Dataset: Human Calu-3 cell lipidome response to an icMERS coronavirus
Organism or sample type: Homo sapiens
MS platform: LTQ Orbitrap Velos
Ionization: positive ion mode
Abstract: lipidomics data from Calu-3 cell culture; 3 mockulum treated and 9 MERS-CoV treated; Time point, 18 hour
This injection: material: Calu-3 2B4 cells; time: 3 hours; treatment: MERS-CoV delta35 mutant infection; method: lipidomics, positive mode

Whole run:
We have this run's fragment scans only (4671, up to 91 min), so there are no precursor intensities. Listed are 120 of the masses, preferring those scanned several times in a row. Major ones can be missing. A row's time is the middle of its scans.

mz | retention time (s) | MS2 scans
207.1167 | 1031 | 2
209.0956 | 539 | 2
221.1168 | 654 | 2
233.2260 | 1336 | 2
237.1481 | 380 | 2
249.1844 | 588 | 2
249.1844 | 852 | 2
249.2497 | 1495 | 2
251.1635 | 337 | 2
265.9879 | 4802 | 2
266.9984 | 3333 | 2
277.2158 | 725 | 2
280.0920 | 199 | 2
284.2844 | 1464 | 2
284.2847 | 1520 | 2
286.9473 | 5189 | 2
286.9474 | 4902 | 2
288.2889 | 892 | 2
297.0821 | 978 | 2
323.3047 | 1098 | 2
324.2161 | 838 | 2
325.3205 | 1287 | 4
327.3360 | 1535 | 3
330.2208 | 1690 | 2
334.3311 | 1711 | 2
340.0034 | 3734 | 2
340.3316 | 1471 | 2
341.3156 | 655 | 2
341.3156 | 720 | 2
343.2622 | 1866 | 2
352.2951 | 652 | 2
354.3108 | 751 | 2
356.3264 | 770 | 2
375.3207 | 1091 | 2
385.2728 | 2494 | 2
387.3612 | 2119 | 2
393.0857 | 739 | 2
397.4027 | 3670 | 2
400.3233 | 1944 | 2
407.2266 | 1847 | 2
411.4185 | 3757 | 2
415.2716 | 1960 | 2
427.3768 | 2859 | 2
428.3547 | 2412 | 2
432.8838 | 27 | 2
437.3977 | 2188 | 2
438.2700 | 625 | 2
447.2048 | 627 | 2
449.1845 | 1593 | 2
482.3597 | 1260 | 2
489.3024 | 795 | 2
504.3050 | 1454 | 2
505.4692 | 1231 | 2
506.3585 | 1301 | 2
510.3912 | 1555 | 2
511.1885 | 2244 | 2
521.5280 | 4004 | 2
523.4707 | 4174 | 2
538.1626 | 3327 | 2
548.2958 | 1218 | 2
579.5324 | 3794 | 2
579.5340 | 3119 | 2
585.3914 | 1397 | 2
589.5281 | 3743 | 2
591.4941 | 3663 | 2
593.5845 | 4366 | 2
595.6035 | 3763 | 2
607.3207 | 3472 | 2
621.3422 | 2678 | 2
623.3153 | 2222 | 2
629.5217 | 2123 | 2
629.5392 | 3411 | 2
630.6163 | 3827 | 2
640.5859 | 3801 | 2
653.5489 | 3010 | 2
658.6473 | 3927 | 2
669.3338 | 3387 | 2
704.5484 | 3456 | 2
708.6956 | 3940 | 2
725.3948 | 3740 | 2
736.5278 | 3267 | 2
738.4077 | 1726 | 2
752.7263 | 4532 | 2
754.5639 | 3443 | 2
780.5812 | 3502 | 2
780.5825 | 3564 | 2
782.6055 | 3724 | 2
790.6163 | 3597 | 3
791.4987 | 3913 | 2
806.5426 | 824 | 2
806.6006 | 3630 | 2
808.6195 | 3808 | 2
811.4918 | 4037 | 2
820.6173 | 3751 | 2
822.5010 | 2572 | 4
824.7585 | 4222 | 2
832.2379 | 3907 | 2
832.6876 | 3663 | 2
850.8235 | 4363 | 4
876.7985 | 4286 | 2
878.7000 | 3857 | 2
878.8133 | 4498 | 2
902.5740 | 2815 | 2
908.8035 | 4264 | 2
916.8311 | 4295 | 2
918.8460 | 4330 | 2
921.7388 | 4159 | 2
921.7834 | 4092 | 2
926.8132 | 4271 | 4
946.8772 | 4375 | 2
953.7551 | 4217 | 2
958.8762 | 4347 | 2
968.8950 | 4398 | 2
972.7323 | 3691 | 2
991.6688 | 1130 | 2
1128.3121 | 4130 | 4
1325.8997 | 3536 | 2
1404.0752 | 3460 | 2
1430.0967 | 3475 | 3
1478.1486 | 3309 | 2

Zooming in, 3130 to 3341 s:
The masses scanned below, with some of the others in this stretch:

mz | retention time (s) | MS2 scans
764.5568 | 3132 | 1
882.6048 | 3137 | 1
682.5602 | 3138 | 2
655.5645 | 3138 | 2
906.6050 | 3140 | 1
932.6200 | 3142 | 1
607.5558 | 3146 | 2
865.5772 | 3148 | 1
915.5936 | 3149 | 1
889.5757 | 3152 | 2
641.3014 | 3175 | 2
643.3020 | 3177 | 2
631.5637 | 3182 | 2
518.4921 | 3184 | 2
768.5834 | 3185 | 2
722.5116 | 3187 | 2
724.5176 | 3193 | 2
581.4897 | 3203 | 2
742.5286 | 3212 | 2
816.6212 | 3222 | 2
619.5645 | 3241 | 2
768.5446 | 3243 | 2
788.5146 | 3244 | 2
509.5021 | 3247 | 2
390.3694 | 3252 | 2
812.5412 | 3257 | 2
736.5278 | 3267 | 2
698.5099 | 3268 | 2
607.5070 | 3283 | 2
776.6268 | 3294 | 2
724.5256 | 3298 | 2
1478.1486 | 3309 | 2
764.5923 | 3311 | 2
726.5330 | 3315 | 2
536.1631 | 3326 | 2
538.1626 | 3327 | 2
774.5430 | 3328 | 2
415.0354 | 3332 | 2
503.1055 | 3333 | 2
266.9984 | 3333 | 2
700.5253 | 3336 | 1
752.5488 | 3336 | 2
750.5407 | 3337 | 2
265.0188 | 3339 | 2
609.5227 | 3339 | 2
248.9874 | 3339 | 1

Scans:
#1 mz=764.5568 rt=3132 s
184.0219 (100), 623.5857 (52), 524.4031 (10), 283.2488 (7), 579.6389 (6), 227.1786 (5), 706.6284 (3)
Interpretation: Tentative composition C44H79NO7P+. This ion alone may not settle the call. Much of the strong signal is not assigned to this ion.

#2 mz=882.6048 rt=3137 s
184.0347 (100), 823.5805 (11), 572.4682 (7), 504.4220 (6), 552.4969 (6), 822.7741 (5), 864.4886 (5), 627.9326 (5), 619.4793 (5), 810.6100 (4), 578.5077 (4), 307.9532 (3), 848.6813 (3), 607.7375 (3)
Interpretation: Tentative composition C45H89NO13P+. This ion alone may not settle the call.

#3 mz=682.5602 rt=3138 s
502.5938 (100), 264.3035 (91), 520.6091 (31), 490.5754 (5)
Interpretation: Reads as inorganic or metal-containing ion. (p = 0.80)

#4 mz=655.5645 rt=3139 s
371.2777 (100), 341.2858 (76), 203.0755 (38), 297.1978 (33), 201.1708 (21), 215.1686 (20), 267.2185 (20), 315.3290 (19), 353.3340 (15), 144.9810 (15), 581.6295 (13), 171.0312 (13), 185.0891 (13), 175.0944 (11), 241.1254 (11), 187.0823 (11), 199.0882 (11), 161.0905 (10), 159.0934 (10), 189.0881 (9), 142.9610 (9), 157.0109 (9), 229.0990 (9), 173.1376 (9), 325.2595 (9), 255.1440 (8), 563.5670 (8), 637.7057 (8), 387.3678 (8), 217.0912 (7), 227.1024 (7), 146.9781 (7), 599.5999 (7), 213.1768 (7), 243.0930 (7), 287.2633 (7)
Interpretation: Composition C43H75O4+; not identified further. A better scan would help confirm this. Much of the strong signal is not assigned to this ion.

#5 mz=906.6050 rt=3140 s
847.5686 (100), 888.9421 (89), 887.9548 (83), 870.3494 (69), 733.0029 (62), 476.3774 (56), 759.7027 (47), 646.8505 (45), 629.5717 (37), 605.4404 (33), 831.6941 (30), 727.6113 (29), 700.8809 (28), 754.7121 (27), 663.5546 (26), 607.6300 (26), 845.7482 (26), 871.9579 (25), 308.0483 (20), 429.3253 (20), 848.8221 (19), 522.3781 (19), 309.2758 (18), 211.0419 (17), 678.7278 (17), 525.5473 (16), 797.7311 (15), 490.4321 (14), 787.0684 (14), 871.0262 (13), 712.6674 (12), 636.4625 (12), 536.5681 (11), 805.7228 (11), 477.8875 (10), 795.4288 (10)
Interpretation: Tentative composition C47H89NO13P+. Much of the strong signal is not assigned to this ion.

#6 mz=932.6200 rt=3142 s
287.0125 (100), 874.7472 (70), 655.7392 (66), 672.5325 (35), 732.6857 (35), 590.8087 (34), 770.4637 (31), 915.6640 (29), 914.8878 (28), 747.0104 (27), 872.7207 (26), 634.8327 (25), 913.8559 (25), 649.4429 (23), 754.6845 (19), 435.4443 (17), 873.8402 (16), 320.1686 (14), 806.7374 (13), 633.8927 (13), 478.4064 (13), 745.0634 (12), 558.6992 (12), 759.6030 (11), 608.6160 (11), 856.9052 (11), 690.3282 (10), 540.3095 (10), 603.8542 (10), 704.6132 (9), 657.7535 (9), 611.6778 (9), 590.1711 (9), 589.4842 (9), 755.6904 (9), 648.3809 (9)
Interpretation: Tentative composition C49H91NO13P+. A better scan would help confirm this. Much of the strong signal is not assigned to this ion.

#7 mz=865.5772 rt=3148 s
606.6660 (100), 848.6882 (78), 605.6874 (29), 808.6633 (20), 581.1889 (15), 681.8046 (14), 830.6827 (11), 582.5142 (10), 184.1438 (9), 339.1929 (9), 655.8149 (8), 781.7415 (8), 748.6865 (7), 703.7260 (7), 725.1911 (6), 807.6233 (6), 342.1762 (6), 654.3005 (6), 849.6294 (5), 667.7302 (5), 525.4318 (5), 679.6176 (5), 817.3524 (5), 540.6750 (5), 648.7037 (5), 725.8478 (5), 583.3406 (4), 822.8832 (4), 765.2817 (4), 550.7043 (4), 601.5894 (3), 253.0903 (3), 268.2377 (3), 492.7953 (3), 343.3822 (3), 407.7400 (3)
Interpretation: Tentative composition C45H86O13P+. This ion alone may not settle the call. Much of the strong signal is not assigned to this ion.

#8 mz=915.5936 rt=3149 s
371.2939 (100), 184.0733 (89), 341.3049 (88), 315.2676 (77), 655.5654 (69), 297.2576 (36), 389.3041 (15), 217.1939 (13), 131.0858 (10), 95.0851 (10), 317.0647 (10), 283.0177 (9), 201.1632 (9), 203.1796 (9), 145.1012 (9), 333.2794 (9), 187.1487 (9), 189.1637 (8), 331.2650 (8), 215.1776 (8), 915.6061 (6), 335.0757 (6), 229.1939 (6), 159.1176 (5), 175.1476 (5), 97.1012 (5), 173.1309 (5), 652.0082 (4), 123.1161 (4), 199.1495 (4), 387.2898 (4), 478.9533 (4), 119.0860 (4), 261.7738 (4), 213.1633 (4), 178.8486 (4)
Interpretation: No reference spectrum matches. Formula: undetermined. By mass alone: 145.1012 C11H13+, 131.0858 C10H11+, 95.0851 C7H11+.

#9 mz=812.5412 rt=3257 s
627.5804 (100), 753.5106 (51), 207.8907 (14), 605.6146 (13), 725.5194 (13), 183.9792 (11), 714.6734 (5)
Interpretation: Tentative composition C44H79NO10P+.

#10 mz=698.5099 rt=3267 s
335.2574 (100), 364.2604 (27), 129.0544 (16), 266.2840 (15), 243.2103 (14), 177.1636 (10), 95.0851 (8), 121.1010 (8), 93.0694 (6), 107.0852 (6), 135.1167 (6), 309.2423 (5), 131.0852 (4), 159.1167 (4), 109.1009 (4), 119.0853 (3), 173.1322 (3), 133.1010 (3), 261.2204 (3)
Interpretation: Composition C39H73NO7P+; not identified further. (p = 0.99). Class: Glycerophospholipids.
Peak formulas, by exact mass: 93.0694 C7H9+; 95.0851 C7H11+; 107.0852 C8H11+; 121.1010 C9H13+; 129.0544 C6H9O3+; 131.0852 C10H11+; 135.1167 C10H15+; 159.1167 C12H15+; 177.1636 C13H21+; 243.2103 C18H27+; 266.2840 C18H36N+; 309.2423 C19H33O3+; 335.2574 C21H35O3+; 364.2604 C18H39NO4P+

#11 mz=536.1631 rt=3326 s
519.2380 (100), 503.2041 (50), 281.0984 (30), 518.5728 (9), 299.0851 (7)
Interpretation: Reads as siloxane background ion. A better scan would help confirm this. (p = 0.93)

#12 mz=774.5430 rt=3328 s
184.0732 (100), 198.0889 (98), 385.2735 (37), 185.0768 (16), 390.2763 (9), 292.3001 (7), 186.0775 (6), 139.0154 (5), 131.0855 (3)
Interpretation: Composition C45H77NO7P+; not identified further. (p = 0.91). Class: Glycerophospholipids.
Peak formulas, by exact mass: 139.0154 C3H8O4P+; 184.0732 C5H15NO4P+; 198.0889 C6H17NO4P+; 292.3001 C20H38N+; 385.2735 C25H37O3+; 390.2763 C20H41NO4P+

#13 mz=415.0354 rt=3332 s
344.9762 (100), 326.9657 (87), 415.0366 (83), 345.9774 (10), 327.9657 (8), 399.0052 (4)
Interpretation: Reads as inorganic or metal-containing ion. (p = 0.80)

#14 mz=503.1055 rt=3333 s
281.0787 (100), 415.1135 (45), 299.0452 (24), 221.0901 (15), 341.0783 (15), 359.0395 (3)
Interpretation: Reads as siloxane background ion. A better scan would help confirm this. (p = 0.93)

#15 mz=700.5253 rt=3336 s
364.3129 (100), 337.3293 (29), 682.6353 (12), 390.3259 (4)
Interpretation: Tentative composition C39H75NO7P+. A better scan would help confirm this. (p = 0.69)

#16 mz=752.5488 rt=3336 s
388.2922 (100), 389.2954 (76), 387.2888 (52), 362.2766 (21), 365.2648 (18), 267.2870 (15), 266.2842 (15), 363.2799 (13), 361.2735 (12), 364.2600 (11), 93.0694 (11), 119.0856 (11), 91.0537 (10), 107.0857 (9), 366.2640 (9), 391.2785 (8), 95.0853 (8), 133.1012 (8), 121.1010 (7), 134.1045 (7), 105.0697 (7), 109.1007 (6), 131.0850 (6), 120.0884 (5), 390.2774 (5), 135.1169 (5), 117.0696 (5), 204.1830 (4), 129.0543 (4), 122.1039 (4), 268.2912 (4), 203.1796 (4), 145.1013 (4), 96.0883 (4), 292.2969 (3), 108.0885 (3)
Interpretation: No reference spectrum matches. Formula: undetermined. By mass alone: 133.1012 C10H13+, 131.0850 C10H11+, 121.1010 C9H13+, 119.0856 C9H11+, 109.1007 C8H13+, 107.0857 C8H11+, 105.0697 C8H9+, 95.0853 C7H11+, 93.0694 C7H9+, 91.0537 C7H7+.

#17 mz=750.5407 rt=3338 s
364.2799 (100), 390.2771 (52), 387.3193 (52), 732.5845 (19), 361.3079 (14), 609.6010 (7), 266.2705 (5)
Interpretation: Composition C43H77NO7P+; not identified further. A better scan would help confirm this.

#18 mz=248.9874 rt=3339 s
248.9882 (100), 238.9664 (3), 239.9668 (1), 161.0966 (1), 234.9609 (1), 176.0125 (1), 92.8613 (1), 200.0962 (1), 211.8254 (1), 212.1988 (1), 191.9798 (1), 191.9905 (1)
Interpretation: Reads as inorganic or metal-containing ion. A better scan would help confirm this. (p = 0.78)

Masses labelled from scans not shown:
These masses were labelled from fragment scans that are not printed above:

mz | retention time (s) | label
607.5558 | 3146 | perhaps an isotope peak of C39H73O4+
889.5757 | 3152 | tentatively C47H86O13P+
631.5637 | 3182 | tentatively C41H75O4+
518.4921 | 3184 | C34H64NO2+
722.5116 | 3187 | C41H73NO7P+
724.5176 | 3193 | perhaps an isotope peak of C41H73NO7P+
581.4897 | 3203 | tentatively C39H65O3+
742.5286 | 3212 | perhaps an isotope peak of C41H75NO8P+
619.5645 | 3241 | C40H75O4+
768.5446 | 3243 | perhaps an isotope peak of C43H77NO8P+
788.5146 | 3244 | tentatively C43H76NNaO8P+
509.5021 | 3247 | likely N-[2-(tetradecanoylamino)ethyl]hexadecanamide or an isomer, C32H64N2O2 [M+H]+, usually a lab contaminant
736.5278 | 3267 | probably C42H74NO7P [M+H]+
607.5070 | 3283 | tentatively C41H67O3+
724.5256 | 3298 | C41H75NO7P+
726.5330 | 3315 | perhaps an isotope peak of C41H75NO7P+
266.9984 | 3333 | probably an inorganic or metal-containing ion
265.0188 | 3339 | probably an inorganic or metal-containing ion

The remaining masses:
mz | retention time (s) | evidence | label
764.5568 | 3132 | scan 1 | tentatively C44H79NO7P+ (the spectrum may be mixed)
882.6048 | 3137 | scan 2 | tentatively C45H89NO13P+
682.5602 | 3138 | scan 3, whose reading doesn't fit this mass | unknown
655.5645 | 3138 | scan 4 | probably C43H75O4+ (the spectrum may be mixed)
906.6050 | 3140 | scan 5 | tentatively C47H89NO13P+ (the spectrum may be mixed)
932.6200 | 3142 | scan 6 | tentatively C49H91NO13P+ (the spectrum may be mixed)
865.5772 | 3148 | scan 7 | tentatively C45H86O13P+ (the spectrum may be mixed)
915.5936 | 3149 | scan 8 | unknown
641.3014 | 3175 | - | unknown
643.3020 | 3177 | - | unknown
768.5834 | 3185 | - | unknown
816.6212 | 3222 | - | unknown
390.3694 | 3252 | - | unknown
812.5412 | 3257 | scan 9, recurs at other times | tentatively C44H79NO10P+ (perhaps background, or a peak's tail)
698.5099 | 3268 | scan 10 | C39H73NO7P+
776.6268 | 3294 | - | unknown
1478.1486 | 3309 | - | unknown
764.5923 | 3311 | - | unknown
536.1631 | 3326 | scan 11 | probably a siloxane background ion
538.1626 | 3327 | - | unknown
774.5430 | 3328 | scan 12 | C45H77NO7P+
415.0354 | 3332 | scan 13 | probably an inorganic or metal-containing ion
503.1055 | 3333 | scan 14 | probably a siloxane background ion
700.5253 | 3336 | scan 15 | tentatively C39H75NO7P+
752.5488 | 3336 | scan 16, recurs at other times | unknown (perhaps background, or a peak's tail)
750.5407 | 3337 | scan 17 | probably C43H77NO7P+
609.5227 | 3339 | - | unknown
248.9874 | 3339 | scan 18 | probably an inorganic or metal-containing ion